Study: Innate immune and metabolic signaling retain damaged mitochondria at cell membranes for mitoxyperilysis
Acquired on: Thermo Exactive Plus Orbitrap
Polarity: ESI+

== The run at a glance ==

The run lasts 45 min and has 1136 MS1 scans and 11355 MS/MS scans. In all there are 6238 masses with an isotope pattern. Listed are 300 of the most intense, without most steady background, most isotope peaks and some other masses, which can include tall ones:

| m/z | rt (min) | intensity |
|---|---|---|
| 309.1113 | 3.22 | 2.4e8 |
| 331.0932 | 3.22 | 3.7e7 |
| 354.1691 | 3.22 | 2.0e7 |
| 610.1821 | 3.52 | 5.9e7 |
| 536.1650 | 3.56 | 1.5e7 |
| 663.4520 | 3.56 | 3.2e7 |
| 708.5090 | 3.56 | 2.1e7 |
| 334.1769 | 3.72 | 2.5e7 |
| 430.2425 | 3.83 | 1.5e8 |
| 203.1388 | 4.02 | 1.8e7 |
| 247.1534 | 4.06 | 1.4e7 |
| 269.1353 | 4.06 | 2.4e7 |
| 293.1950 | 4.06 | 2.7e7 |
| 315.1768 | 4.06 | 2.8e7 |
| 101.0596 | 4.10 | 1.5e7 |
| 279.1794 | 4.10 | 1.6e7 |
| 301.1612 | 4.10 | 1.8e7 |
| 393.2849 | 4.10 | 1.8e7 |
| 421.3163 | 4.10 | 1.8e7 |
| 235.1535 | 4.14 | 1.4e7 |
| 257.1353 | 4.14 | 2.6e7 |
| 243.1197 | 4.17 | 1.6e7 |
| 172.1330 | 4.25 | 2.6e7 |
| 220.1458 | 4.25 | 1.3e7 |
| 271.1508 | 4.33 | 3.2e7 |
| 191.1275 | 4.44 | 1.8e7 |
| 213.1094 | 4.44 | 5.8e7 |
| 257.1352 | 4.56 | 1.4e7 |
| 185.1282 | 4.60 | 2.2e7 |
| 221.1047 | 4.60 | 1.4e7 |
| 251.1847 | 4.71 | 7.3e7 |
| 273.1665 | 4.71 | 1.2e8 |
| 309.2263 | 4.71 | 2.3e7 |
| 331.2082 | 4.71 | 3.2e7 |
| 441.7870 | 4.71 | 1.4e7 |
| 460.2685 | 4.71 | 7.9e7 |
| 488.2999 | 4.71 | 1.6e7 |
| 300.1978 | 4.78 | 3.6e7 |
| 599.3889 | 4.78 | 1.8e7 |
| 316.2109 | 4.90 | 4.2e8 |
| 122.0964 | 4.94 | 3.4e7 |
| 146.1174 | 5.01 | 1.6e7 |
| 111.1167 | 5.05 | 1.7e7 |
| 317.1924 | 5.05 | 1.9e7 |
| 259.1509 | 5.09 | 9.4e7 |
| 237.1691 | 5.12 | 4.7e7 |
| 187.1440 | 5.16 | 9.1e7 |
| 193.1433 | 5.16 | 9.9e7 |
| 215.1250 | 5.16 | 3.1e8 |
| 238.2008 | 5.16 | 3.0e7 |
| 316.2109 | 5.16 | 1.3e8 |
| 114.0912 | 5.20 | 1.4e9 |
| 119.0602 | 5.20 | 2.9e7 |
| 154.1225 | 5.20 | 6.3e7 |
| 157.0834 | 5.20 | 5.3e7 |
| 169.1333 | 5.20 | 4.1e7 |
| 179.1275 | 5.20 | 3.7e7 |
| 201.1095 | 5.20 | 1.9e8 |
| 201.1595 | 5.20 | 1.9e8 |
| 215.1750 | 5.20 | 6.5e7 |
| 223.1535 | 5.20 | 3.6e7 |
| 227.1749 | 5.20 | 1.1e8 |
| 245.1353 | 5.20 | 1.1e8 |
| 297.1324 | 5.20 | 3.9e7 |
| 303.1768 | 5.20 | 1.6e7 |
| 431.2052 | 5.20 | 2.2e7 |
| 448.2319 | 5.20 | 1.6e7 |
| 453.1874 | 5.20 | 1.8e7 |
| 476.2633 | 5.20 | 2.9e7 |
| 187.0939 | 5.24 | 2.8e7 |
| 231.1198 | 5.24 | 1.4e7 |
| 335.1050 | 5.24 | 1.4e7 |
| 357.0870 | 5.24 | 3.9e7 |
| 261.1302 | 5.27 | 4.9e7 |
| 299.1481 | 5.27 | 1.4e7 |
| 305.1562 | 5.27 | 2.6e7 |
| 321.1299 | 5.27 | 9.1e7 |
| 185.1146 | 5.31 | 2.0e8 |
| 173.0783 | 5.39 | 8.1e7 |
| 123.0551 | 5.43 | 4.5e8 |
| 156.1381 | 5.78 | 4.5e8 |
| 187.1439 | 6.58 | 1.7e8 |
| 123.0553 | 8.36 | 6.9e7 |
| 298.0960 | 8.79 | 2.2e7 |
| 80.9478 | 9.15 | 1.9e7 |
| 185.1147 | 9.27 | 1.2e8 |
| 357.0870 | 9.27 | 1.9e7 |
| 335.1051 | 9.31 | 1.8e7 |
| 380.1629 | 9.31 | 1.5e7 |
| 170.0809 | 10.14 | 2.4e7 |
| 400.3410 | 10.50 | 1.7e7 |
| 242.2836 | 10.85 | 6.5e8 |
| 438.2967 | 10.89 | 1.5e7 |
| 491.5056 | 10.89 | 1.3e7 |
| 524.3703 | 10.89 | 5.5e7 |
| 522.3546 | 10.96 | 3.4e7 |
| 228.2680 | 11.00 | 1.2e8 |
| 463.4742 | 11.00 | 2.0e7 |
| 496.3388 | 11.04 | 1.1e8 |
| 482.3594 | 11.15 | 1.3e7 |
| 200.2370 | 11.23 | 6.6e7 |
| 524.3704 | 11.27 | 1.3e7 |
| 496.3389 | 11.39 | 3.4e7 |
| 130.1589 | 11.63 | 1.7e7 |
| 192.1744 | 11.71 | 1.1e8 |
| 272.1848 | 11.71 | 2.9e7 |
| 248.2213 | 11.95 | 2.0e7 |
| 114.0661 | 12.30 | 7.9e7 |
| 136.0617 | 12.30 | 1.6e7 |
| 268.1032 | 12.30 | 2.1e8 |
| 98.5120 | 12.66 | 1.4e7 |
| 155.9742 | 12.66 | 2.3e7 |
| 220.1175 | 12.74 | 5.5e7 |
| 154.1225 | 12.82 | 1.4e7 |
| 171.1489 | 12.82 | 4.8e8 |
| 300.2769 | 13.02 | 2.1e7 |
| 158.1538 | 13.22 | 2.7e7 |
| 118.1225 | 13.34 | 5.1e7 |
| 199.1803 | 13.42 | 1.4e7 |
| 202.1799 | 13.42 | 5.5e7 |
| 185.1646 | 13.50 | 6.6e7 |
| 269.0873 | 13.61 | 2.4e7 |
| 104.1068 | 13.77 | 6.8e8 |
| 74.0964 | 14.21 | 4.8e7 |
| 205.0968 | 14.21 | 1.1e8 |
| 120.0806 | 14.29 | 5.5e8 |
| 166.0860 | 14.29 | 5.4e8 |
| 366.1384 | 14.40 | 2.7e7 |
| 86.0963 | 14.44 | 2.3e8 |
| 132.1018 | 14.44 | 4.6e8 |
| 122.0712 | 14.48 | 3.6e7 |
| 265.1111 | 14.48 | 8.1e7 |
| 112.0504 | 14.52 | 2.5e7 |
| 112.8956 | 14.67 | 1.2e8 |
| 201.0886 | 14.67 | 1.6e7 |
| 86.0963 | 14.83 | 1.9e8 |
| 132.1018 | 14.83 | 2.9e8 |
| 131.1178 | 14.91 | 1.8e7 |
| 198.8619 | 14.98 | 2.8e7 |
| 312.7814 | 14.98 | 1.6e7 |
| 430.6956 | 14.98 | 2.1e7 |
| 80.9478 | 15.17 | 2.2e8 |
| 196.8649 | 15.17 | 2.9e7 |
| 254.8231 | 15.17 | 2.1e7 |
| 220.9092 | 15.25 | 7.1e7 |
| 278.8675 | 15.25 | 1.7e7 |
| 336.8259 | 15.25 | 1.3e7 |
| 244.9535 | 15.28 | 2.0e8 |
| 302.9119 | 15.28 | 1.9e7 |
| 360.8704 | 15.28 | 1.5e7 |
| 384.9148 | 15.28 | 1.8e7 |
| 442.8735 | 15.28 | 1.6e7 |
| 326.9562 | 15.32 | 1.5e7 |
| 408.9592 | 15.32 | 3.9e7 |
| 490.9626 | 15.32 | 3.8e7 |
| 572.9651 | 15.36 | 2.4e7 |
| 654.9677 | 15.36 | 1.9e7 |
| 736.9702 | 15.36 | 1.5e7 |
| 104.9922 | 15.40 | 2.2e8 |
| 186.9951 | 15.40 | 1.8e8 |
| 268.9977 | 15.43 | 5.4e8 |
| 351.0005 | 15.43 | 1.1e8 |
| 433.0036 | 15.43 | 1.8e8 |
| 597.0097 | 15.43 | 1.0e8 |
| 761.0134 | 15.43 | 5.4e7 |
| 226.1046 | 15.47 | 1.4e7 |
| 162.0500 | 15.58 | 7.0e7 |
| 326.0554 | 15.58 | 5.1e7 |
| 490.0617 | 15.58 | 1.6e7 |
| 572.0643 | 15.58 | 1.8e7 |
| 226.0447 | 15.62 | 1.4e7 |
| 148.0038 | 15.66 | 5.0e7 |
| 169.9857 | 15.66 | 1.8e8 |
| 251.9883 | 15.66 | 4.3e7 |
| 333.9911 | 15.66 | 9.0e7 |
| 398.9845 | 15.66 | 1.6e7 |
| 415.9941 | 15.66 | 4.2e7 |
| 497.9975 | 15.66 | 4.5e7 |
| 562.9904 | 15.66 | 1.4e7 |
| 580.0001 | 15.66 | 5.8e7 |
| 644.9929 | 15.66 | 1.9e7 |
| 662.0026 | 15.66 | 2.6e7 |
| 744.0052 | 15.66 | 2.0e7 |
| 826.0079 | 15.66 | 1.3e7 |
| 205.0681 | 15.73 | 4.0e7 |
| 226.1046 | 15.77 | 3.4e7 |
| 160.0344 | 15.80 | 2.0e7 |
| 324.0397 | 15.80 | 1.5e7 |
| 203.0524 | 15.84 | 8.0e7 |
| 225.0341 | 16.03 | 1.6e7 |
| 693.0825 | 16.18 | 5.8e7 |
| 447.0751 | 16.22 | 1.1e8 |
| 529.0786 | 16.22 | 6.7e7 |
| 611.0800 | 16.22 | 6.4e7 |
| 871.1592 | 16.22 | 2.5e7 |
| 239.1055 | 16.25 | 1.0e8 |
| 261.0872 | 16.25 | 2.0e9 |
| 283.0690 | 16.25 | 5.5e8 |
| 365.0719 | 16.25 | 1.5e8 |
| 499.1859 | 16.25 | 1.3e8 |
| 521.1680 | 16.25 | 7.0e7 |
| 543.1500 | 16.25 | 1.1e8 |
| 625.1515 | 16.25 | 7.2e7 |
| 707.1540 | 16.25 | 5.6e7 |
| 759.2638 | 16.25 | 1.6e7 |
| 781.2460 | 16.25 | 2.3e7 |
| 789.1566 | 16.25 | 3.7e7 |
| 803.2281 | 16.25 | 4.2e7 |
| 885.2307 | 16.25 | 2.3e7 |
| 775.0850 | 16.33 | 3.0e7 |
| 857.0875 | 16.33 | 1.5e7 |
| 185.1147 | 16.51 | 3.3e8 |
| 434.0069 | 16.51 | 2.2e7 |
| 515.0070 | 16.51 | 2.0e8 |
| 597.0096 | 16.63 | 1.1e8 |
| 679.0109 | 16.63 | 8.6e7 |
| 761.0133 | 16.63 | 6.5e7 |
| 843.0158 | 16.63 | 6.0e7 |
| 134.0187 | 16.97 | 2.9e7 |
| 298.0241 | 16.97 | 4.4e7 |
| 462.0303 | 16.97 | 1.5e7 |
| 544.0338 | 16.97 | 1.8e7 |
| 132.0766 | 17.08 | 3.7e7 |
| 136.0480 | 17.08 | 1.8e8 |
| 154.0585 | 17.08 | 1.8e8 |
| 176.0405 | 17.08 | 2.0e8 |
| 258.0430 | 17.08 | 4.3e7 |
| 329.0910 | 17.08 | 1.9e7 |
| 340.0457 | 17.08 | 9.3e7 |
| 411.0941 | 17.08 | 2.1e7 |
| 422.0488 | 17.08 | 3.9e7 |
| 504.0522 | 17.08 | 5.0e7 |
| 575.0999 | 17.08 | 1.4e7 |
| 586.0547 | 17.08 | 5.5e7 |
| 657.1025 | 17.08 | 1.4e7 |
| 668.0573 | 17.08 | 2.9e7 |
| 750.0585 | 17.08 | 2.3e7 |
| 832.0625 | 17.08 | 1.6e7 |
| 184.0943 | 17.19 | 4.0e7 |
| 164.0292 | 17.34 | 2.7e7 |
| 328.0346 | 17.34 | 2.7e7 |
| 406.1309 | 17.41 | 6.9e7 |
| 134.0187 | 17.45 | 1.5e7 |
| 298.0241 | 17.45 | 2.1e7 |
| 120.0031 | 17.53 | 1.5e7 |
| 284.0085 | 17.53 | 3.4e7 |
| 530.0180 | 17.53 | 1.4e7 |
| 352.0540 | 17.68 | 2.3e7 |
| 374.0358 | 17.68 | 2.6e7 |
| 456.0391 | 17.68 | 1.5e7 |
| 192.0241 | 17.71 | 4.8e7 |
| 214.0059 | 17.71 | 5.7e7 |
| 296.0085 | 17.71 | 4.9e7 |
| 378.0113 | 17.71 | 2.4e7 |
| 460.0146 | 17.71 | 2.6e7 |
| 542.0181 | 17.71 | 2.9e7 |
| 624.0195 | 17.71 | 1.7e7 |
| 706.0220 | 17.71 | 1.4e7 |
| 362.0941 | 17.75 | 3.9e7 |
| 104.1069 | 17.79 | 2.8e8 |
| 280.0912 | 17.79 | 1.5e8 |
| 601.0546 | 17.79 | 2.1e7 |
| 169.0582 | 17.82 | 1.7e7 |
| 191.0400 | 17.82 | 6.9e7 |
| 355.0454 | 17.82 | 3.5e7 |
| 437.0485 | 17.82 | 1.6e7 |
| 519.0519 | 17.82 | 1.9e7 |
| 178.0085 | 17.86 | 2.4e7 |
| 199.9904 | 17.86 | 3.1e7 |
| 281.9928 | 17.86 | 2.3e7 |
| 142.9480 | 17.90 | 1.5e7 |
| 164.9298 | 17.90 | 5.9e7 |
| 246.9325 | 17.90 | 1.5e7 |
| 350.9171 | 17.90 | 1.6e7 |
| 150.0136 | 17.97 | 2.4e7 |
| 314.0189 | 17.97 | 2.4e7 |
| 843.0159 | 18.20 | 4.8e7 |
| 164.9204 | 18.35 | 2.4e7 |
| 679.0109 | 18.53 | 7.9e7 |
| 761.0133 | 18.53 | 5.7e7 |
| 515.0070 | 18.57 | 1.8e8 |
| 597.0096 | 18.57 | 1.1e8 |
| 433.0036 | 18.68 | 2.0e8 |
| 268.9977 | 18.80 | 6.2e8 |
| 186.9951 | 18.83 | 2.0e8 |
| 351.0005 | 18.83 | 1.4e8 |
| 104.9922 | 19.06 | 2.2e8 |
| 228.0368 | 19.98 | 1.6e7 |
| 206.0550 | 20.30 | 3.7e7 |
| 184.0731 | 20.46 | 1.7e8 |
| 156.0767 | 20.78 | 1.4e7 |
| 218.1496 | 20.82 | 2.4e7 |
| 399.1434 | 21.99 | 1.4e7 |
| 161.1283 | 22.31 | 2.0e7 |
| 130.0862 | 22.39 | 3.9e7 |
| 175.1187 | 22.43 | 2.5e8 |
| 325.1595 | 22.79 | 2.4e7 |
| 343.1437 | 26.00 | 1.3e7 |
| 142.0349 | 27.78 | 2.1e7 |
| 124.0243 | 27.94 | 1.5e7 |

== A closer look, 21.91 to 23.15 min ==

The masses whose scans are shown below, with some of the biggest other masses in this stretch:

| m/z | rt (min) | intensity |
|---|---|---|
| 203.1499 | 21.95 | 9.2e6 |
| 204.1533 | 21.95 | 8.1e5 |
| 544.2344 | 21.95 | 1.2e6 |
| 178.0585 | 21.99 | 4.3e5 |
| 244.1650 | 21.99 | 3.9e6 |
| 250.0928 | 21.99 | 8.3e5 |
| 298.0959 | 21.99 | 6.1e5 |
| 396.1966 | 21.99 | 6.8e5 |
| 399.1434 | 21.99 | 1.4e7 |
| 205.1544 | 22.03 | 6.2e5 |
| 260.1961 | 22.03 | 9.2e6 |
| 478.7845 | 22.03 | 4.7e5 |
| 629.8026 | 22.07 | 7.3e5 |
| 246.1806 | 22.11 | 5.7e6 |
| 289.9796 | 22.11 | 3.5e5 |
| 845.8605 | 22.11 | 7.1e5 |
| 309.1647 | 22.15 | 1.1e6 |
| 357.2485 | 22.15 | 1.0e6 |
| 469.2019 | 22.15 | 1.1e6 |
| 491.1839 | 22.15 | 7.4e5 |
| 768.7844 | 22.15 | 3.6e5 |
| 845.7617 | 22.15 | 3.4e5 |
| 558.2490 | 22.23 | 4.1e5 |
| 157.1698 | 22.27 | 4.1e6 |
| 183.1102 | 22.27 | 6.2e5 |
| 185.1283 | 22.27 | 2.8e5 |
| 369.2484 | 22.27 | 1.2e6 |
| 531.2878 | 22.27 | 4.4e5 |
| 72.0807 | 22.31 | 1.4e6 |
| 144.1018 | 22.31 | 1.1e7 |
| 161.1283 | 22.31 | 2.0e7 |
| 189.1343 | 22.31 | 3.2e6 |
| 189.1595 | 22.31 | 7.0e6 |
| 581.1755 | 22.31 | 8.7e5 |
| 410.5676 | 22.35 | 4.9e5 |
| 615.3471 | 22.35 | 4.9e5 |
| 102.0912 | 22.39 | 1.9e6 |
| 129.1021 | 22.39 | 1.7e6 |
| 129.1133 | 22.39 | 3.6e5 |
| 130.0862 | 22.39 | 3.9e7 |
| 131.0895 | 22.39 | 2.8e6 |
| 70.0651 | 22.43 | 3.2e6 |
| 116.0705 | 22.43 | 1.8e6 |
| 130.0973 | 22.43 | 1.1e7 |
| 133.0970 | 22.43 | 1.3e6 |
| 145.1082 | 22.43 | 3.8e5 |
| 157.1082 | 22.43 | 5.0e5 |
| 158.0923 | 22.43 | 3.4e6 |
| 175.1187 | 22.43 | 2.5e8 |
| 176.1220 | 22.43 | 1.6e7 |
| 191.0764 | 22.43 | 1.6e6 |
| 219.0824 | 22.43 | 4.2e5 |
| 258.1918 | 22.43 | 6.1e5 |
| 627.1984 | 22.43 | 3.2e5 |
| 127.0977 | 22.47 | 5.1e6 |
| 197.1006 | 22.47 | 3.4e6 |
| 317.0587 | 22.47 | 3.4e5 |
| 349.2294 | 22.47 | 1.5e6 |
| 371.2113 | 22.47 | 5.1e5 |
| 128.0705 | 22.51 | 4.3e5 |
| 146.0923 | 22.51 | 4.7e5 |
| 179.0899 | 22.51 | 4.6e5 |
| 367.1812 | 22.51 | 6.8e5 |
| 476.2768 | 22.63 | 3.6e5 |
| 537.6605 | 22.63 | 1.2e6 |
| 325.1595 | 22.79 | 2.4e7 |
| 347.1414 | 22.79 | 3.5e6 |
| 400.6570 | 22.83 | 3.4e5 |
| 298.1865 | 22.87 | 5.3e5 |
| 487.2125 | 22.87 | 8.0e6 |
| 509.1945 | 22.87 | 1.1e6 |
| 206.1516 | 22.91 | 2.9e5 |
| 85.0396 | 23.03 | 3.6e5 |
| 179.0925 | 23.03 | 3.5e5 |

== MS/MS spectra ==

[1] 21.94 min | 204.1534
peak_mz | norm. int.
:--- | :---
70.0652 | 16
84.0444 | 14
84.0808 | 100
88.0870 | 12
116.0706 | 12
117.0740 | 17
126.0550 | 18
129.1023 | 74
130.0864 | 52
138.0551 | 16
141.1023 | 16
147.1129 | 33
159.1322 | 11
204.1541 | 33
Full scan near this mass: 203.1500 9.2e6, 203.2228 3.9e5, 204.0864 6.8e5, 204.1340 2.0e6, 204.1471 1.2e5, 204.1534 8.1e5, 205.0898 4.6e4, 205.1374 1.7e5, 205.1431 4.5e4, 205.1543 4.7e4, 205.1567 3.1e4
[M+H]+ of C8H18N4O2; a weak lead is Symmetric dimethylarginine, CN=C(NC)NCCCC(N)C(=O)O or something close to it. Estimated probability 0.65. Likely class: Carboxylic acids and derivatives. The selected precursor is its M+1 isotope peak. The spectrum may be mixed.

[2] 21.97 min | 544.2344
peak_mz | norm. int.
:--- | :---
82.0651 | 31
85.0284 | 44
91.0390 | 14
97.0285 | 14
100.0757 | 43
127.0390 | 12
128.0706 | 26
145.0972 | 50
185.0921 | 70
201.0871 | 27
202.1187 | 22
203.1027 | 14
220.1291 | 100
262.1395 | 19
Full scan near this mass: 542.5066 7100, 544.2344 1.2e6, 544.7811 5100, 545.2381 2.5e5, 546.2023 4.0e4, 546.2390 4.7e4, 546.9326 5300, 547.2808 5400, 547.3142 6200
Ion C20H38N3O14+, likely [M+H]+ of C20H37N3O14; structure open. Estimated probability 0.77.
Peak formulas, by exact mass: m/z 82.0651 C5H8N+; m/z 85.0284 C4H5O2+; m/z 91.0390 C3H7O3+; m/z 97.0285 C5H5O2+; m/z 100.0757 C5H10NO+; m/z 127.0390 C6H7O3+; m/z 128.0706 C6H10NO2+; m/z 145.0972 C6H13N2O2+; m/z 185.0921 C8H13N2O3+; m/z 201.0871 C8H13N2O4+; m/z 202.1187 C8H16N3O3+; m/z 203.1027 C8H15N2O4+; m/z 220.1291 C8H18N3O4+; m/z 262.1395 C10H20N3O5+

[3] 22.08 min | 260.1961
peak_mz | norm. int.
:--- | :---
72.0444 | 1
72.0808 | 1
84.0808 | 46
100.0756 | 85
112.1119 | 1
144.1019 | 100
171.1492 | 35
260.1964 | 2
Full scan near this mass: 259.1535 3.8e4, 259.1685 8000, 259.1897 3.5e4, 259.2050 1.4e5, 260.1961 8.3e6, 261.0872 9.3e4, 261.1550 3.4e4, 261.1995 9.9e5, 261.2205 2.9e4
Ion C12H26N3O3+, likely [M+H]+ of C12H25N3O3; structure open. Estimated probability 0.99.
Ranked candidates for C12H25N3O3 [M+H]+: CC(=O)NCCCNCCCCNCCC(=O)O (in silico), p=0.22; not listed, p=0.78
Peak formulas, by exact mass: m/z 84.0808 C5H10N+; m/z 100.0756 C5H10NO+; m/z 144.1019 C7H14NO2+; m/z 171.1492 C9H19N2O+ (loss of C3H7NO2); m/z 260.1964 C12H26N3O3+ precursor

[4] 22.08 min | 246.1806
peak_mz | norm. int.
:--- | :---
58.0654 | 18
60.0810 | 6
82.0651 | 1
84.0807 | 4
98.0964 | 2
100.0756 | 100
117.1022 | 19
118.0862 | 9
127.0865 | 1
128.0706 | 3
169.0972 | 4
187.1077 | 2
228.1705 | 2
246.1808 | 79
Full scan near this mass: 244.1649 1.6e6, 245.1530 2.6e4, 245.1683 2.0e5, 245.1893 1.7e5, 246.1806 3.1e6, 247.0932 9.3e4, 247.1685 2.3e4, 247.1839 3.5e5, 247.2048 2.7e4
Ion C11H24N3O3+, likely [M]+ of C11H24N3O3; structure open. Estimated probability 0.71.
Ranked candidates for C11H24N3O3 [M]+: C[N+](C)(C)CC(=O)NCCCCC(N)C(=O)O, p=0.22; C[N+](C)(C)CC(=O)NC(CCCCN)C(=O)O (in silico), p=0.12; not listed, p=0.66
Peak formulas, by exact mass: m/z 58.0654 C3H8N+; m/z 60.0810 C3H10N+; m/z 100.0756 C5H10NO+; m/z 117.1022 C5H13N2O+; m/z 118.0862 C5H12NO2+; m/z 246.1808 C11H24N3O3+ precursor

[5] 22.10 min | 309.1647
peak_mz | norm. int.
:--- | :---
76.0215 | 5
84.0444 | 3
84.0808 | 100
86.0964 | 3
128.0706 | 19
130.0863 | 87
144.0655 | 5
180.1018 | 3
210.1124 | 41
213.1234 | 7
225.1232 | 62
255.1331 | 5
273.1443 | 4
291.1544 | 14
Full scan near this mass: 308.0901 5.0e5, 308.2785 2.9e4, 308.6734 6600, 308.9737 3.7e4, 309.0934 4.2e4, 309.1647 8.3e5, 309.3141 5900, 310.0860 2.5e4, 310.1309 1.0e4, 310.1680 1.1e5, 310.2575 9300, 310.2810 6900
Ion C12H25N2O7+, likely [M+H]+ of C12H24N2O7; structure open. Estimated probability 0.98.
Ranked candidates for C12H24N2O7 [M+H]+: fructosyl-lysine, NC(CCCCNCC(=O)C(O)C(O)C(O)CO)C(=O)O, p=0.36; NC(CCCCNC(C=O)C(O)C(O)C(O)CO)C(=O)O, p=0.06; NCCCCC(N)C(=O)OC(C=O)C(O)C(O)C(O)CO, p=0.04; not listed, p=0.54
Peak formulas, by exact mass: m/z 84.0808 C5H10N+; m/z 128.0706 C6H10NO2+; m/z 130.0863 C6H12NO2+; m/z 144.0655 C6H10NO3+; m/z 210.1124 C11H16NO3+; m/z 213.1234 C10H17N2O3+; m/z 225.1232 C11H17N2O3+; m/z 255.1331 C12H19N2O4+ (loss of 3 H2O); m/z 291.1544 C12H23N2O6+ (loss of H2O)

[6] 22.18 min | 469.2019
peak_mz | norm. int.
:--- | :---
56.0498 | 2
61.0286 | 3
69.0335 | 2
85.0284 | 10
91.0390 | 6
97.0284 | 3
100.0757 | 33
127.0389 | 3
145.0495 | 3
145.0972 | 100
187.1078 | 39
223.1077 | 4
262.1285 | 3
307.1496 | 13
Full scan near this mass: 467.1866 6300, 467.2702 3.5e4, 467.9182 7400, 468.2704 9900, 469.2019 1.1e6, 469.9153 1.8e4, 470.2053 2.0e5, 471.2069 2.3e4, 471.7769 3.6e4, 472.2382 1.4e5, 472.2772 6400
Ion C18H33N2O12+, likely [M+H]+ of C18H32N2O12; structure open. Estimated probability 0.72.
Ranked candidates: O=C(CN1CCOCC1)NC1OC(CO)C(OC2OC(CO)C(O)C(O)C2O)C(O)C1O as [M+H]+, p=0.30; Glucosylgalactosyl hydroxylysine, NCC(CCC(N)C(=O)O)OC1OC(CO)C(O)C(O)C1OC1OC(CO)C(O)C(O)C1O as [M+H-H2O]+, p=0.05; not listed, p=0.65
Peak formulas, by exact mass: m/z 85.0284 C4H5O2+; m/z 91.0390 C3H7O3+; m/z 100.0757 C5H10NO+; m/z 145.0972 C6H13N2O2+; m/z 187.1078 C8H15N2O3+; m/z 223.1077 C11H15N2O3+; m/z 307.1496 C12H23N2O7+

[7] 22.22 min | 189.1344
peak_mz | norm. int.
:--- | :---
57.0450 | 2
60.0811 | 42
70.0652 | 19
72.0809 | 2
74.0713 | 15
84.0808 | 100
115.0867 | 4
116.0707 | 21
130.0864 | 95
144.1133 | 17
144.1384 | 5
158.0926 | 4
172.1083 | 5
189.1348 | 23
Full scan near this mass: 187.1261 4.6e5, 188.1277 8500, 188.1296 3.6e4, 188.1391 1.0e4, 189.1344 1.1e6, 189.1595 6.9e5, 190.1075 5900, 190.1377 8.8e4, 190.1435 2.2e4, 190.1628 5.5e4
Ion formula C7H17N4O2+; adduct and structure open. Estimated probability 1.00. Likely class: Carboxylic acids and derivatives.
Peak formulas, by exact mass: m/z 60.0811 C3H10N+; m/z 70.0652 C4H8N+; m/z 84.0808 C5H10N+; m/z 116.0707 C5H10NO2+ (loss of C2H7N3); m/z 130.0864 C6H12NO2+ (loss of CH5N3); m/z 144.1133 C6H14N3O+ (loss of CH3NO); m/z 172.1083 C7H14N3O2+ (loss of NH3); m/z 189.1348 C7H17N4O2+ precursor

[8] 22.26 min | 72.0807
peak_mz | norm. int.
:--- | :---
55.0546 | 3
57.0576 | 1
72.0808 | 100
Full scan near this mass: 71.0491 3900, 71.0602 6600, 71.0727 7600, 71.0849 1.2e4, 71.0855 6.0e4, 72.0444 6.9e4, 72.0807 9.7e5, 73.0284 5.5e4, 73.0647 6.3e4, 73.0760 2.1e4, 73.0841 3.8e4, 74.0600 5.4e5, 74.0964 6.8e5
Ion formula C4H10N+; adduct and structure open. Estimated probability 1.00.
Peak formulas, by exact mass: m/z 55.0546 C4H7+ (loss of NH3); m/z 72.0808 C4H10N+ precursor

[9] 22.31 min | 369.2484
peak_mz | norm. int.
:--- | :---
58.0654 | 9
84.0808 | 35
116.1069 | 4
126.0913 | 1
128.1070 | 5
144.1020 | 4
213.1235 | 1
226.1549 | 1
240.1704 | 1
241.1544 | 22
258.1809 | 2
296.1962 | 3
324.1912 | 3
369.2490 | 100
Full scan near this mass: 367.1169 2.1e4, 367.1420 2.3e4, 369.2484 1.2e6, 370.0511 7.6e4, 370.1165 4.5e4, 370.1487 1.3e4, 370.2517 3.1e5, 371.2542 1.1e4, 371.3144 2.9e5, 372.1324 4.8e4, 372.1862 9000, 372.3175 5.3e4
Best ion formula, uncertain: C18H33N4O4+. Estimated probability 0.81.
Peak formulas, by exact mass: m/z 58.0654 C3H8N+; m/z 84.0808 C5H10N+; m/z 116.1069 C6H14NO+; m/z 126.0913 C7H12NO+; m/z 128.1070 C7H14NO+; m/z 144.1020 C7H14NO2+; m/z 241.1544 C12H21N2O3+; m/z 258.1809 C12H24N3O3+; m/z 296.1962 C15H26N3O3+ (loss of C3H7NO); m/z 324.1912 C16H26N3O4+ (loss of C2H7N); m/z 369.2490 C18H33N4O4+ precursor

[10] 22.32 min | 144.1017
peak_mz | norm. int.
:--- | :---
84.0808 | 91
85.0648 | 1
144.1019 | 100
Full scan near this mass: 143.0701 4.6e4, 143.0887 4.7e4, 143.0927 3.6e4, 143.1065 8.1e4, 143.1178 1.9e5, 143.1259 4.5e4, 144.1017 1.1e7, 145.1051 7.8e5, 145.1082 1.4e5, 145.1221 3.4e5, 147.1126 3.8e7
Ion formula C7H14NO2+; adduct and structure open. Estimated probability 0.96.
Peak formulas, by exact mass: m/z 84.0808 C5H10N+ (loss of C2H4O2); m/z 144.1019 C7H14NO2+ precursor

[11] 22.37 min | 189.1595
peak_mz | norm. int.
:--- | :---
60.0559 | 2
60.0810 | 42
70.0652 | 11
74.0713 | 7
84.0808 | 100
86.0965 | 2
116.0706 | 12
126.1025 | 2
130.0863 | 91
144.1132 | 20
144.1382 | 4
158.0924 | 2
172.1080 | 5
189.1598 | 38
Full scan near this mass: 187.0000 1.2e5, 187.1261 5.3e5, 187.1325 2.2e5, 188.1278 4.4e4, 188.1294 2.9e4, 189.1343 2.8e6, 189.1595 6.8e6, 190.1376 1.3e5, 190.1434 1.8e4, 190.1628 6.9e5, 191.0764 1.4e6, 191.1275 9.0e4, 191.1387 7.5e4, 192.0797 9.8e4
Ion formula C9H21N2O2+; adduct and structure open. Estimated probability 1.00.
Peak formulas, by exact mass: m/z 60.0810 C3H10N+; m/z 70.0652 C4H8N+; m/z 84.0808 C5H10N+; m/z 116.0706 C5H10NO2+ (loss of C4H11N); m/z 130.0863 C6H12NO2+ (loss of C3H9N); m/z 189.1598 C9H21N2O2+ precursor

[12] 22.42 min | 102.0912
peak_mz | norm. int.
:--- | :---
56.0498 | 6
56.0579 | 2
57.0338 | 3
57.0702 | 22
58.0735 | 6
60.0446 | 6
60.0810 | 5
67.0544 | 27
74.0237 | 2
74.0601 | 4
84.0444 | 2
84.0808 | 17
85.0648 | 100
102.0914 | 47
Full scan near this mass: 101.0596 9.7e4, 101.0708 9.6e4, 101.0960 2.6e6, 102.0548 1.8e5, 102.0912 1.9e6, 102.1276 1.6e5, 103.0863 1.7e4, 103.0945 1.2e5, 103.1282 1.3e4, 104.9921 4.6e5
Ion formula C5H12NO+; adduct and structure open. Estimated probability 1.00.
Peak formulas, by exact mass: m/z 56.0498 C3H6N+ (loss of C2H6O); m/z 57.0702 C4H9+ (loss of CH3NO); m/z 60.0446 C2H6NO+ (loss of C3H6); m/z 60.0810 C3H10N+ (loss of C2H2O); m/z 67.0544 C5H7+ (loss of H2O + NH3); m/z 84.0808 C5H10N+ (loss of H2O); m/z 85.0648 C5H9O+ (loss of NH3); m/z 102.0914 C5H12NO+ precursor

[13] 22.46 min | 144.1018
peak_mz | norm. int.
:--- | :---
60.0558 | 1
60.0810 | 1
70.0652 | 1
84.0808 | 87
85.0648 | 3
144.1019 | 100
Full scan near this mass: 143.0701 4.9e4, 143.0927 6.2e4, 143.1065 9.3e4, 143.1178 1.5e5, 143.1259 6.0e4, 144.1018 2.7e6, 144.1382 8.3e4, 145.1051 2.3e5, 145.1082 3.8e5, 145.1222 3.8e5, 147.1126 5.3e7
Best ion formula, uncertain: C7H14NO2+. Estimated probability 0.76.
Peak formulas, by exact mass: m/z 84.0808 C5H10N+ (loss of C2H4O2); m/z 144.1019 C7H14NO2+ precursor

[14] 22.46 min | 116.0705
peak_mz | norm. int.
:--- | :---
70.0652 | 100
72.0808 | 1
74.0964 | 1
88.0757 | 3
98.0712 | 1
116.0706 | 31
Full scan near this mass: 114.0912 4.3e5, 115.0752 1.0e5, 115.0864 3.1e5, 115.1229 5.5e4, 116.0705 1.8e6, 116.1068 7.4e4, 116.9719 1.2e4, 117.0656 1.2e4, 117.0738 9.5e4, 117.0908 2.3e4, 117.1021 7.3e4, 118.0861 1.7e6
Ion formula C5H10NO2+; adduct and structure open. Estimated probability 1.00. Likely class: Carboxylic acids and derivatives. May be an in-source fragment.
Peak formulas, by exact mass: m/z 70.0652 C4H8N+ (loss of CH2O2); m/z 116.0706 C5H10NO2+ precursor

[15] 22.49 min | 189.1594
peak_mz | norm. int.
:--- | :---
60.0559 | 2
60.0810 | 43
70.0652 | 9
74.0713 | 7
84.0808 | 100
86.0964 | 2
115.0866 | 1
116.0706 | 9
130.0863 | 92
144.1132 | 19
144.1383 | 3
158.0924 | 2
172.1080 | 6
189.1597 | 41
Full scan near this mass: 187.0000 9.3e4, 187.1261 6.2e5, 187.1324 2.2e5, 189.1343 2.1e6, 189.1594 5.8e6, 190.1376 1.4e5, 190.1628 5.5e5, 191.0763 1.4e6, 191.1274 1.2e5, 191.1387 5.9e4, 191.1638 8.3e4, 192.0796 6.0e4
Ion formula C9H21N2O2+; adduct and structure open. Estimated probability 1.00.
Peak formulas, by exact mass: m/z 60.0810 C3H10N+; m/z 70.0652 C4H8N+; m/z 84.0808 C5H10N+; m/z 116.0706 C5H10NO2+ (loss of C4H11N); m/z 130.0863 C6H12NO2+ (loss of C3H9N); m/z 189.1597 C9H21N2O2+ precursor

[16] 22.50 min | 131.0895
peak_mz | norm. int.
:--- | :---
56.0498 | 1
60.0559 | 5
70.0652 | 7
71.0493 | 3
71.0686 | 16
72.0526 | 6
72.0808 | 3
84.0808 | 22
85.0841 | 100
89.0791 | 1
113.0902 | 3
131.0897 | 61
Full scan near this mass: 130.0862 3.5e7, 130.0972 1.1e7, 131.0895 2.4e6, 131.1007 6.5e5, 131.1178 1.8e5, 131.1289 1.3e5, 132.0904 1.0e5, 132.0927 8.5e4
Ion formula C6H12NO2+; adduct and structure open. The selected precursor is its M+1 isotope peak.

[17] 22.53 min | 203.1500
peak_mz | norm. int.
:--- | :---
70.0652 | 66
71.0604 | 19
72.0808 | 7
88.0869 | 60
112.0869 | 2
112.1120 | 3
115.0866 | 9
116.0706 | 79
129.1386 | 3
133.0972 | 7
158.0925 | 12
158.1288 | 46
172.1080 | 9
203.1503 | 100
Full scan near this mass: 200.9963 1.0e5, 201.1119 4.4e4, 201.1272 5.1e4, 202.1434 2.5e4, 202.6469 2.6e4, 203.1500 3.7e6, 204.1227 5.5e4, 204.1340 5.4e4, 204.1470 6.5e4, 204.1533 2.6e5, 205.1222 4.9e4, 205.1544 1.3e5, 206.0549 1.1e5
Tentatively Symmetric dimethylarginine, CN=C(NC)NCCCC(N)C(=O)O (C8H18N4O2, [M+H]+). Estimated probability 0.53.
Ranked candidates for C8H18N4O2 [M+H]+: Symmetric dimethylarginine, CN=C(NC)NCCCC(N)C(=O)O, p=0.53; N,N-dimethylarginine, [H]N=C(NCCCC(N)C(=O)O)N(C)C, p=0.12; not listed, p=0.35
Peak formulas, by exact mass: m/z 70.0652 C4H8N+; m/z 71.0604 C3H7N2+; m/z 72.0808 C4H10N+; m/z 88.0869 C3H10N3+; m/z 115.0866 C5H11N2O+ (loss of C3H8N2O); m/z 116.0706 C5H10NO2+ (loss of C3H9N3); m/z 133.0972 C5H13N2O2+ (loss of C3H6N2); m/z 158.0925 C6H12N3O2+ (loss of C2H7N); m/z 158.1288 C7H16N3O+ (loss of CH3NO); m/z 172.1080 C7H14N3O2+ (loss of CH5N); m/z 203.1503 C8H19N4O2+ precursor

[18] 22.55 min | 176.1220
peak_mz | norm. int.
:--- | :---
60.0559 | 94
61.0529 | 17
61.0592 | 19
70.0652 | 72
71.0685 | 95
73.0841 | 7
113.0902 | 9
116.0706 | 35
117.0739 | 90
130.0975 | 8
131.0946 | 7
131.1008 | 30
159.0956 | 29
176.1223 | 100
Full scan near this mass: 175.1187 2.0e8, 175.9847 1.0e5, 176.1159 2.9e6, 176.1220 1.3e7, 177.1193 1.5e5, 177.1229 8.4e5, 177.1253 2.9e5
Ion formula C6H15N4O2+; adduct and structure open. The selected precursor is its M+1 isotope peak.

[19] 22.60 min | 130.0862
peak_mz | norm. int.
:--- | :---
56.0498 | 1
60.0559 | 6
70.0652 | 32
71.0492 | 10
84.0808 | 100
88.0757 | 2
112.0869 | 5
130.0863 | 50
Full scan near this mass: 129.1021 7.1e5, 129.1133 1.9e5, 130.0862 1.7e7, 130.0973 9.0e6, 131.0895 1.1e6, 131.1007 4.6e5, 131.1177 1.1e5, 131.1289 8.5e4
Ion formula C6H12NO2+; adduct and structure open. May be an in-source fragment. Estimated probability 1.00.
Peak formulas, by exact mass: m/z 70.0652 C4H8N+ (loss of C2H4O2); m/z 71.0492 C4H7O+ (loss of C2H5NO); m/z 84.0808 C5H10N+ (loss of CH2O2); m/z 130.0863 C6H12NO2+ precursor

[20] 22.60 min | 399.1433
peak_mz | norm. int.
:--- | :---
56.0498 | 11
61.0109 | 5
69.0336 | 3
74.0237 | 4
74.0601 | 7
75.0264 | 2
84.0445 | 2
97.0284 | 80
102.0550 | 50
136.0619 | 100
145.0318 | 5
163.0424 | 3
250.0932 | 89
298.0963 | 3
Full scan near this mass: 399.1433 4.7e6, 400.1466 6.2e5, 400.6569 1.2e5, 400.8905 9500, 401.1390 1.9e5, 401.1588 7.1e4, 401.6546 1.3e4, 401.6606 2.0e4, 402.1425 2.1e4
S-adenosyl-L-methionine, C15H22N6O5S, [M+H]+, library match (level 2). SMILES C[S+](CCC(N)C(=O)[O-])CC1OC(n2cnc3c(N)ncnc32)C(O)C1O.
Peak formulas, by exact mass: m/z 56.0498 C3H6N+; m/z 61.0109 C2H5S+; m/z 69.0336 C4H5O+; m/z 74.0237 C2H4NO2+; m/z 74.0601 C3H8NO+; m/z 84.0445 C4H6NO+; m/z 97.0284 C5H5O2+; m/z 102.0550 C4H8NO2+; m/z 136.0619 C5H6N5+ protonated adenine; m/z 145.0318 C6H9O2S+; m/z 163.0424 C6H11O3S+; m/z 250.0932 C10H12N5O3+ from *CC1OC(n2cnc3c(N)ncnc32)C(O)C1O; m/z 298.0963 C11H16N5O3S+

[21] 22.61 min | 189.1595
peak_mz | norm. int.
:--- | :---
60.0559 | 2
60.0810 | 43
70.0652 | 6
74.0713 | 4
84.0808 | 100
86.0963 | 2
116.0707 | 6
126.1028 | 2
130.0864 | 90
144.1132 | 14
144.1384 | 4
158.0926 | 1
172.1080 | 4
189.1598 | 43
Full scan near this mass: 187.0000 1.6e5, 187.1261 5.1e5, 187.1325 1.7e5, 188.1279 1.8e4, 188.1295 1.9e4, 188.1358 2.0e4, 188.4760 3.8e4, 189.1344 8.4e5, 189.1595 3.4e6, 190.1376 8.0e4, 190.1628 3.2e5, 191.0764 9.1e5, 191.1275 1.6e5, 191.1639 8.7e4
Ion formula C9H21N2O2+; adduct and structure open. Estimated probability 1.00. Likely class: Carboxylic acids and derivatives.
Peak formulas, by exact mass: m/z 60.0810 C3H10N+; m/z 70.0652 C4H8N+; m/z 84.0808 C5H10N+; m/z 116.0707 C5H10NO2+ (loss of C4H11N); m/z 130.0864 C6H12NO2+ (loss of C3H9N); m/z 144.1384 C8H18NO+ (loss of CH3NO); m/z 189.1598 C9H21N2O2+ precursor

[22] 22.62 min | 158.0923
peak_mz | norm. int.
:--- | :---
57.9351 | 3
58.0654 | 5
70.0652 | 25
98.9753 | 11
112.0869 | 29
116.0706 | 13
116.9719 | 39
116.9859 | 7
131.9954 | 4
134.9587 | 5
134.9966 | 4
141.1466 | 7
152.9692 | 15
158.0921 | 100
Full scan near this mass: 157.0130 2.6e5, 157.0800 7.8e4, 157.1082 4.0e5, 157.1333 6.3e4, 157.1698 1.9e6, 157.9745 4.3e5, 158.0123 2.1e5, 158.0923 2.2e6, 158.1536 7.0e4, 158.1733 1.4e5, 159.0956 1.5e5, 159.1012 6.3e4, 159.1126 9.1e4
Best ion formula, uncertain: C6H12N3O2+. May be an in-source fragment.

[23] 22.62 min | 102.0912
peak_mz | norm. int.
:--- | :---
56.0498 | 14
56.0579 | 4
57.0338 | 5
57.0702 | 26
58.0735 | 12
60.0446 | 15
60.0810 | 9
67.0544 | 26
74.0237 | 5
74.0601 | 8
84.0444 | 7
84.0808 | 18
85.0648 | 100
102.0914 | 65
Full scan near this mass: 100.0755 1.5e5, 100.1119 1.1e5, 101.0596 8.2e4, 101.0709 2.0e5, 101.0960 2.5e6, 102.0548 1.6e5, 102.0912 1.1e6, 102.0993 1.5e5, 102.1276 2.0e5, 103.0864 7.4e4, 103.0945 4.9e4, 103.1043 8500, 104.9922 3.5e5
Ion formula C5H12NO+; adduct and structure open. Estimated probability 1.00.
Peak formulas, by exact mass: m/z 56.0498 C3H6N+ (loss of C2H6O); m/z 57.0338 C3H5O+ (loss of C2H7N); m/z 57.0702 C4H9+ (loss of CH3NO); m/z 60.0446 C2H6NO+ (loss of C3H6); m/z 60.0810 C3H10N+ (loss of C2H2O); m/z 67.0544 C5H7+ (loss of H2O + NH3); m/z 74.0601 C3H8NO+ (loss of C2H4); m/z 84.0808 C5H10N+ (loss of H2O); m/z 85.0648 C5H9O+ (loss of NH3); m/z 102.0914 C5H12NO+ precursor

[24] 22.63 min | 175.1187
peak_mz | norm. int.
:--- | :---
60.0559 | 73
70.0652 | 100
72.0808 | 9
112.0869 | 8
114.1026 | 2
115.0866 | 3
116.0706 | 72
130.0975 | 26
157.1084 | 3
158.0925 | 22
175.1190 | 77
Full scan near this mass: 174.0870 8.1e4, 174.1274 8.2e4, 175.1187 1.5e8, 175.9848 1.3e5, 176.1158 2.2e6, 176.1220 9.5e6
Neutral formula C6H14N4O2 ([M+H]+); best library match Arginine, SMILES C(=N)(N)NCCCC(N)C(=O)O.
Peak formulas, by exact mass: m/z 70.0652 C4H8N+; m/z 72.0808 C4H10N+; m/z 112.0869 C5H10N3+ (loss of CH5NO2); m/z 114.1026 C5H12N3+ (loss of CH3NO2); m/z 115.0866 C5H11N2O+ (loss of CH4N2O); m/z 116.0706 C5H10NO2+ from *CCCC(N)C(=O)O; m/z 130.0975 C5H12N3O+ (loss of CH3NO); m/z 157.1084 C6H13N4O+ (loss of H2O); m/z 158.0925 C6H12N3O2+ (loss of NH3); m/z 175.1190 C6H15N4O2+ precursor

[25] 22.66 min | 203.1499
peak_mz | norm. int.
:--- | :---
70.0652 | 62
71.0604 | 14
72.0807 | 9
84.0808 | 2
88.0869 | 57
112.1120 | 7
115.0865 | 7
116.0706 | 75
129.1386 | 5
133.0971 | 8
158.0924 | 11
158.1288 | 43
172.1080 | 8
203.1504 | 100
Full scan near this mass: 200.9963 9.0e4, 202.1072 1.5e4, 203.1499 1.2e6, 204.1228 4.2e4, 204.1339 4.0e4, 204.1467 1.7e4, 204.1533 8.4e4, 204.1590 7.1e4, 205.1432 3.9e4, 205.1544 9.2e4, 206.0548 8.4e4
Tentatively Symmetric dimethylarginine, CN=C(NC)NCCCC(N)C(=O)O (C8H18N4O2, [M+H]+). Estimated probability 0.53. Likely class: Carboxylic acids and derivatives.
Ranked candidates for C8H18N4O2 [M+H]+: Symmetric dimethylarginine, CN=C(NC)NCCCC(N)C(=O)O, p=0.53; N,N-dimethylarginine, [H]N=C(NCCCC(N)C(=O)O)N(C)C, p=0.12; not listed, p=0.35
Peak formulas, by exact mass: m/z 70.0652 C4H8N+; m/z 71.0604 C3H7N2+; m/z 72.0807 C4H10N+; m/z 88.0869 C3H10N3+; m/z 112.1120 C7H14N+ (loss of CH5N3O2); m/z 115.0865 C5H11N2O+ (loss of C3H8N2O); m/z 116.0706 C5H10NO2+ (loss of C3H9N3); m/z 129.1386 C7H17N2+ (loss of CH2N2O2); m/z 133.0971 C5H13N2O2+ (loss of C3H6N2); m/z 158.0924 C6H12N3O2+ (loss of C2H7N); m/z 158.1288 C7H16N3O+ (loss of CH3NO); m/z 172.1080 C7H14N3O2+ (loss of CH5N); m/z 203.1504 C8H19N4O2+ precursor

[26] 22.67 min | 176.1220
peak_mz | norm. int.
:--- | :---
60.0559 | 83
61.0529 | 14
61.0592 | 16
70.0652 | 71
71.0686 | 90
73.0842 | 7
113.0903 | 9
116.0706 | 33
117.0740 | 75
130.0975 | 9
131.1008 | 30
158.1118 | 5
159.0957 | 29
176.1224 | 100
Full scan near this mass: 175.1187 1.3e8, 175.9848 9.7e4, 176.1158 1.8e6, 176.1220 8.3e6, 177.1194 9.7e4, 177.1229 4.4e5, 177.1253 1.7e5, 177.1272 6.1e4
Ion formula C6H15N4O2+; adduct and structure open. The selected precursor is its M+1 isotope peak.

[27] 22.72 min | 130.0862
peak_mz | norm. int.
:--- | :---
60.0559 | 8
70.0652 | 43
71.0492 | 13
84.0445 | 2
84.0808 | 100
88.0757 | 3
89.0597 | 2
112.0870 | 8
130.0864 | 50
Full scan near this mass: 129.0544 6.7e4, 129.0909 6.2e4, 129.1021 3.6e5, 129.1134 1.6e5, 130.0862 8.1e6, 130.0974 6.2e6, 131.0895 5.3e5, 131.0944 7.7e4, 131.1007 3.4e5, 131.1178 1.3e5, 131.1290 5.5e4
Ion formula C6H12NO2+; adduct and structure open. May be an in-source fragment. Estimated probability 1.00.
Peak formulas, by exact mass: m/z 70.0652 C4H8N+ (loss of C2H4O2); m/z 71.0492 C4H7O+ (loss of C2H5NO); m/z 84.0808 C5H10N+ (loss of CH2O2); m/z 130.0864 C6H12NO2+ precursor

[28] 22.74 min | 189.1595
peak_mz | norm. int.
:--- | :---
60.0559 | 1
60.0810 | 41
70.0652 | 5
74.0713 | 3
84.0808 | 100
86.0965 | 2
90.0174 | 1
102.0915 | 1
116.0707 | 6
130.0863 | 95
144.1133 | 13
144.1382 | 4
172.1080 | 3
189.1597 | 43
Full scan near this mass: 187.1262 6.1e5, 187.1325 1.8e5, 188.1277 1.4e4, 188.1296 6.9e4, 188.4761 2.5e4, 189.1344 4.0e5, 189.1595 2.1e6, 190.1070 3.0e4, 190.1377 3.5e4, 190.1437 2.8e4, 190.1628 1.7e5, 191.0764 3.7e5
Ion formula C9H21N2O2+; adduct and structure open. Estimated probability 1.00. Likely class: Carboxylic acids and derivatives.
Peak formulas, by exact mass: m/z 60.0810 C3H10N+; m/z 70.0652 C4H8N+; m/z 84.0808 C5H10N+; m/z 116.0707 C5H10NO2+ (loss of C4H11N); m/z 130.0863 C6H12NO2+ (loss of C3H9N); m/z 144.1382 C8H18NO+ (loss of CH3NO); m/z 189.1597 C9H21N2O2+ precursor

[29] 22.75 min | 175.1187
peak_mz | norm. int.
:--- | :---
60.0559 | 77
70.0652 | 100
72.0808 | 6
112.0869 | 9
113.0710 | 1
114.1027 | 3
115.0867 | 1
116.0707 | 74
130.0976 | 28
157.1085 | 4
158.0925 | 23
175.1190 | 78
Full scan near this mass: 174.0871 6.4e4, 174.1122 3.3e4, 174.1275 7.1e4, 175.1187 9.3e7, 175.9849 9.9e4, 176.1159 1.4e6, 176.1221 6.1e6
Arginine, C6H14N4O2, [M+H]+, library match (level 2). SMILES N=C(N)NCCCC(N)C(=O)O.
Peak formulas, by exact mass: m/z 70.0652 C4H8N+; m/z 72.0808 C4H10N+; m/z 112.0869 C5H10N3+ (loss of CH5NO2); m/z 113.0710 C5H9N2O+ (loss of CH6N2O); m/z 114.1027 C5H12N3+ (loss of CH3NO2); m/z 115.0867 C5H11N2O+ (loss of CH4N2O); m/z 116.0707 C5H10NO2+ from *CCCC(N)C(=O)O; m/z 130.0976 C5H12N3O+ (loss of CH3NO); m/z 157.1085 C6H13N4O+ (loss of H2O); m/z 158.0925 C6H12N3O2+ (loss of NH3); m/z 175.1190 C6H15N4O2+ precursor

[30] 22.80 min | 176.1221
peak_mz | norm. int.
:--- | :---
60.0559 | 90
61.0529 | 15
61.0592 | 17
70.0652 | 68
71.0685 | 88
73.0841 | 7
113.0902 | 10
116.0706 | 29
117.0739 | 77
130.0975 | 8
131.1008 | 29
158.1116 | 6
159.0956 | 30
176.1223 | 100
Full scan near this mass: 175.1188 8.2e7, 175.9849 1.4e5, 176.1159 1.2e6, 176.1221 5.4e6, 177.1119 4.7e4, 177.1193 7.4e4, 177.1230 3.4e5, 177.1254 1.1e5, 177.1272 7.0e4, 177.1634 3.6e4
Ion formula C6H15N4O2+; adduct and structure open. The selected precursor is its M+1 isotope peak.

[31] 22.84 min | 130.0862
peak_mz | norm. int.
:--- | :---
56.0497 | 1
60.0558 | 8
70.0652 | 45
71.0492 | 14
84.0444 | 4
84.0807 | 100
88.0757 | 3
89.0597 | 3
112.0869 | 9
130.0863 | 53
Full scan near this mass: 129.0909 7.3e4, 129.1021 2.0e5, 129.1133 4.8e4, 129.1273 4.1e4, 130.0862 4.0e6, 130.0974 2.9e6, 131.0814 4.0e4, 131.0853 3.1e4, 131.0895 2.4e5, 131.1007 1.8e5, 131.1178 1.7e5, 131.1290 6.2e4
Tentatively Pipecolic acid, O=C(O)C1CCCCN1 (C6H11NO2, [M+H]+). Estimated probability 0.59. Likely class: Carboxylic acids and derivatives.
Ranked candidates for C6H11NO2 [M+H]+: Pipecolic acid, O=C(O)C1CCCCN1, p=0.59; not listed, p=0.41
Peak formulas, by exact mass: m/z 70.0652 C4H8N+ (loss of C2H4O2); m/z 71.0492 C4H7O+ (loss of C2H5NO); m/z 84.0444 C4H6NO+ (loss of C2H6O); m/z 84.0807 C5H10N+ (loss of CH2O2); m/z 130.0863 C6H12NO2+ precursor

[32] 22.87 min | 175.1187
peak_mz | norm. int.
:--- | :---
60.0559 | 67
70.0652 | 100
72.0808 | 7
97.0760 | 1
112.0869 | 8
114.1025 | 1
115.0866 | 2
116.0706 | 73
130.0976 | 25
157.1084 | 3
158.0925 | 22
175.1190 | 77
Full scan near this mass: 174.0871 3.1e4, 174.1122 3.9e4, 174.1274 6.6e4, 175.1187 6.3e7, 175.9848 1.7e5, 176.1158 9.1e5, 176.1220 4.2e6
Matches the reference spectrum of Arginine. Formula C6H14N4O2, ion [M+H]+, structure N(CCCC(N)C(=O)O)C(=N)N.
Peak formulas, by exact mass: m/z 70.0652 C4H8N+; m/z 72.0808 C4H10N+; m/z 112.0869 C5H10N3+ (loss of CH5NO2); m/z 114.1025 C5H12N3+ (loss of CH3NO2); m/z 115.0866 C5H11N2O+ (loss of CH4N2O); m/z 116.0706 C5H10NO2+ from *CCCC(N)C(=O)O; m/z 130.0976 C5H12N3O+ (loss of CH3NO); m/z 157.1084 C6H13N4O+ (loss of H2O); m/z 158.0925 C6H12N3O2+ (loss of NH3); m/z 175.1190 C6H15N4O2+ precursor

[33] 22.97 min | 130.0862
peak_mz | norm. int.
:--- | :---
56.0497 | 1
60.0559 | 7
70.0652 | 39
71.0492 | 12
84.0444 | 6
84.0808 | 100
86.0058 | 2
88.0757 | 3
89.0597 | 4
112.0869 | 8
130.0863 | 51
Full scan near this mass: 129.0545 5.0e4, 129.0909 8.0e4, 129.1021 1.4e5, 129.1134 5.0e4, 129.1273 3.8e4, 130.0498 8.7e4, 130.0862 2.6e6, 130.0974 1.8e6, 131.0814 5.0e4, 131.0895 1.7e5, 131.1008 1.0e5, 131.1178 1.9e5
Ion formula C6H12NO2+; adduct and structure open. Estimated probability 1.00.
Peak formulas, by exact mass: m/z 70.0652 C4H8N+ (loss of C2H4O2); m/z 71.0492 C4H7O+ (loss of C2H5NO); m/z 84.0444 C4H6NO+ (loss of C2H6O); m/z 84.0808 C5H10N+ (loss of CH2O2); m/z 130.0863 C6H12NO2+ precursor

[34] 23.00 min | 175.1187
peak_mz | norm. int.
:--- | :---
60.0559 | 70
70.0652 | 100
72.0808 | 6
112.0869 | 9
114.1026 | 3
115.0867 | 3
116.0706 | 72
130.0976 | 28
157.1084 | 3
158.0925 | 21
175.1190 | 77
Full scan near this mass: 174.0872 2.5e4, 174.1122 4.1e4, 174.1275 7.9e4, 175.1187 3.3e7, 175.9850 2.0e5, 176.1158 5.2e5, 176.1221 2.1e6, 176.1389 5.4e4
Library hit: Arginine; C6H14N4O2; [M+H]+; N=C(N)NCCCC(N)C(=O)O.
Peak formulas, by exact mass: m/z 70.0652 C4H8N+; m/z 72.0808 C4H10N+; m/z 112.0869 C5H10N3+ (loss of CH5NO2); m/z 114.1026 C5H12N3+ (loss of CH3NO2); m/z 115.0867 C5H11N2O+ (loss of CH4N2O); m/z 116.0706 C5H10NO2+ from *CCCC(N)C(=O)O; m/z 130.0976 C5H12N3O+ (loss of CH3NO); m/z 157.1084 C6H13N4O+ (loss of H2O); m/z 158.0925 C6H12N3O2+ (loss of NH3); m/z 175.1190 C6H15N4O2+ precursor

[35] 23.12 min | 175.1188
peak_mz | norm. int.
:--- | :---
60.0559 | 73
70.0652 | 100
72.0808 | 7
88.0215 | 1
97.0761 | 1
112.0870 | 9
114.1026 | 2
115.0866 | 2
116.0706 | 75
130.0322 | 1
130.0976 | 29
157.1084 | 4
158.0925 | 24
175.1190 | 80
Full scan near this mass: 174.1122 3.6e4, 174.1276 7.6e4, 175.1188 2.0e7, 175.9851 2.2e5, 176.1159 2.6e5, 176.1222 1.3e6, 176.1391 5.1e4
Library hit: Arginine; C6H14N4O2; [M+H]+; N=C(N)NCCCC(N)C(=O)O.
Peak formulas, by exact mass: m/z 70.0652 C4H8N+; m/z 72.0808 C4H10N+; m/z 112.0870 C5H10N3+ (loss of CH5NO2); m/z 114.1026 C5H12N3+ (loss of CH3NO2); m/z 115.0866 C5H11N2O+ (loss of CH4N2O); m/z 116.0706 C5H10NO2+ from *CCCC(N)C(=O)O; m/z 130.0976 C5H12N3O+ (loss of CH3NO); m/z 157.1084 C6H13N4O+ (loss of H2O); m/z 158.0925 C6H12N3O2+ (loss of NH3); m/z 175.1190 C6H15N4O2+ precursor

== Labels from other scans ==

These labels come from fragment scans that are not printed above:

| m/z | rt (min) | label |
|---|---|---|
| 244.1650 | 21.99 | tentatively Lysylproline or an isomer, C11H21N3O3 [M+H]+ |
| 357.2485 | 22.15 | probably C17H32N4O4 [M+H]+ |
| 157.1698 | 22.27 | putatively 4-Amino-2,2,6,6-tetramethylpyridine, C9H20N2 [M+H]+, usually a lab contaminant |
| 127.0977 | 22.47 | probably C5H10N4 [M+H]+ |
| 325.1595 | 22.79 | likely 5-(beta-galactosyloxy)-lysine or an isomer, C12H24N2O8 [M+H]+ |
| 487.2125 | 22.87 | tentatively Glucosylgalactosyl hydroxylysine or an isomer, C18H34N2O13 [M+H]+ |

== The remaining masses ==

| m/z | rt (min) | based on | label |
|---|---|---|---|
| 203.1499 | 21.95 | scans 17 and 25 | tentatively Symmetric dimethylarginine, C8H18N4O2 [M+H]+ |
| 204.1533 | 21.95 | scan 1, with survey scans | probably an isotope peak of 203.1499 |
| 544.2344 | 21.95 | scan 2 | probably C20H37N3O14 [M+H]+ |
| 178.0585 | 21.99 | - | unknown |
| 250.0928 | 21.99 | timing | probably an in-source fragment of the molecule that gives 399.1434 (putatively S-adenosyl-L-methionine) |
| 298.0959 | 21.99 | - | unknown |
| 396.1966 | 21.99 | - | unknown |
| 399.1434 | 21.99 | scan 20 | putatively S-adenosyl-L-methionine, C15H22N6O5S [M+H]+ |
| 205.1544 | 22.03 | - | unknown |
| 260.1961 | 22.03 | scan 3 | probably C12H25N3O3 [M+H]+ |
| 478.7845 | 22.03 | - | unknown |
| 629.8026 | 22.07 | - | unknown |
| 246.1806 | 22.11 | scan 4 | probably C11H24N3O3 [M]+ |
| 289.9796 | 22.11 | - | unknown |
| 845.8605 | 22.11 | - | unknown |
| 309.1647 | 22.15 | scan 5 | probably C12H24N2O7 [M+H]+ |
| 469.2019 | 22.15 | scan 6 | probably C18H32N2O12 [M+H]+ |
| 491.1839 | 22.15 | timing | probably [M+Na]+ of the molecule that gives 469.2019 (C18H32N2O12) |
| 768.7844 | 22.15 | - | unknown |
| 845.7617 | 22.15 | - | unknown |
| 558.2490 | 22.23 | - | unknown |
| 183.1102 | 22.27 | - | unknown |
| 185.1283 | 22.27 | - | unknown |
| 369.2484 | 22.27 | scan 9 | tentatively C18H33N4O4+ |
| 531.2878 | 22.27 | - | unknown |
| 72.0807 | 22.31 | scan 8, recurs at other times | C4H10N+ (perhaps background, or a peak's tail) |
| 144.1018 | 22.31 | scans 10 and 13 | C7H14NO2+ |
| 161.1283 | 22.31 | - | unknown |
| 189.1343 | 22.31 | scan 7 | C7H17N4O2+ |
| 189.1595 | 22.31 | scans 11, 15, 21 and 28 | C9H21N2O2+ |
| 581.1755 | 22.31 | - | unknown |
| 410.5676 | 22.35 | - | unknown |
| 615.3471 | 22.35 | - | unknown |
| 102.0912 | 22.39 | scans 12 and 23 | C5H12NO+ |
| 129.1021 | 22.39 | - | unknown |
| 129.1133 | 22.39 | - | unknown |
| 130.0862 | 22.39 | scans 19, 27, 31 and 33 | tentatively Pipecolic acid, C6H11NO2 [M+H]+ |
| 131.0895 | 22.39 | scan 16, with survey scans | probably an isotope peak of 130.0862 |
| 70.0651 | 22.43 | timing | probably an in-source fragment of the molecule that gives 175.1187 (putatively Arginine) |
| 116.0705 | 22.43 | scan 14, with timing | C5H10NO2+, probably an in-source fragment of the molecule that gives 175.1187 (putatively Arginine) |
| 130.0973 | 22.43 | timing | probably an in-source fragment of the molecule that gives 175.1187 (putatively Arginine) |
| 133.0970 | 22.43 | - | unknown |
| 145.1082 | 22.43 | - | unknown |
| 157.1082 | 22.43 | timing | probably [M+H-H2O]+ of the molecule that gives 175.1187 (putatively Arginine) |
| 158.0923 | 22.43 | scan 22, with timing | probably [M+H-NH3]+ of the molecule that gives 175.1187 (putatively Arginine) |
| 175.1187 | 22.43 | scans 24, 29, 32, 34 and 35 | putatively Arginine, C6H14N4O2 [M+H]+ |
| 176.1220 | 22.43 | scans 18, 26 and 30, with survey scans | probably an isotope peak of 175.1187 |
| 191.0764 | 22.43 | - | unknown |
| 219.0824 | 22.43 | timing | probably [M+2Na-H]+ of the molecule that gives 175.1187 (putatively Arginine) |
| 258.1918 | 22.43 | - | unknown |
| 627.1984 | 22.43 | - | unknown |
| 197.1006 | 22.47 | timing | probably [M+Na]+ of the molecule that gives 175.1187 (putatively Arginine) |
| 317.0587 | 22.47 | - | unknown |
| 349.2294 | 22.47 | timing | probably [2M+H]+ of the molecule that gives 175.1187 (putatively Arginine) |
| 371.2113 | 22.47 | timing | probably [2M+Na]+ of the molecule that gives 175.1187 (putatively Arginine) |
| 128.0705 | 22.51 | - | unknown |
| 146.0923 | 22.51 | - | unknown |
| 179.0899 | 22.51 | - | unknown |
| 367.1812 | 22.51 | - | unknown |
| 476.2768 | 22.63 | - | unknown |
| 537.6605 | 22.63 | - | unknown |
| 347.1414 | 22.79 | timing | probably [M+Na]+ of the molecule that gives 325.1595 (likely 5-(beta-galactosyloxy)-lysine or an isomer) |
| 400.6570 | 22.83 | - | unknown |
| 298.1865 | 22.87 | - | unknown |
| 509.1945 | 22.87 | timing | probably [M+Na]+ of the molecule that gives 487.2125 (tentatively Glucosylgalactosyl hydroxylysine or an isomer) |
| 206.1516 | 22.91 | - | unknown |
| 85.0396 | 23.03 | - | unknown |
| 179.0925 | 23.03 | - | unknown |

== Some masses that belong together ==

- At 21.99 min, 2 masses probably come from one molecule, putatively S-adenosyl-L-methionine (C15H22N6O5S): 399.1434 [M+H]+ and 250.0928 fragment.
- At 22.15 min, 2 masses probably come from one molecule, C18H32N2O12: 469.2019 [M+H]+ and 491.1839 [M+Na]+.
- At 22.43 min, 10 masses probably come from one molecule, putatively Arginine (C6H14N4O2): 175.1187 [M+H]+, 197.1006 [M+Na]+, 157.1082 [M+H-H2O]+, 219.0824 [M+2Na-H]+, 349.2294 [2M+H]+, 371.2113 [2M+Na]+, 158.0923 [M+H-NH3]+, 70.0651 fragment, 116.0705 fragment and 130.0973 fragment.
- At 22.79 min, 2 masses probably come from one molecule, likely 5-(beta-galactosyloxy)-lysine or an isomer (C12H24N2O8): 325.1595 [M+H]+ and 347.1414 [M+Na]+.
- At 22.87 min, 2 masses probably come from one molecule, tentatively Glucosylgalactosyl hydroxylysine or an isomer (C18H34N2O13): 487.2125 [M+H]+ and 509.1945 [M+Na]+.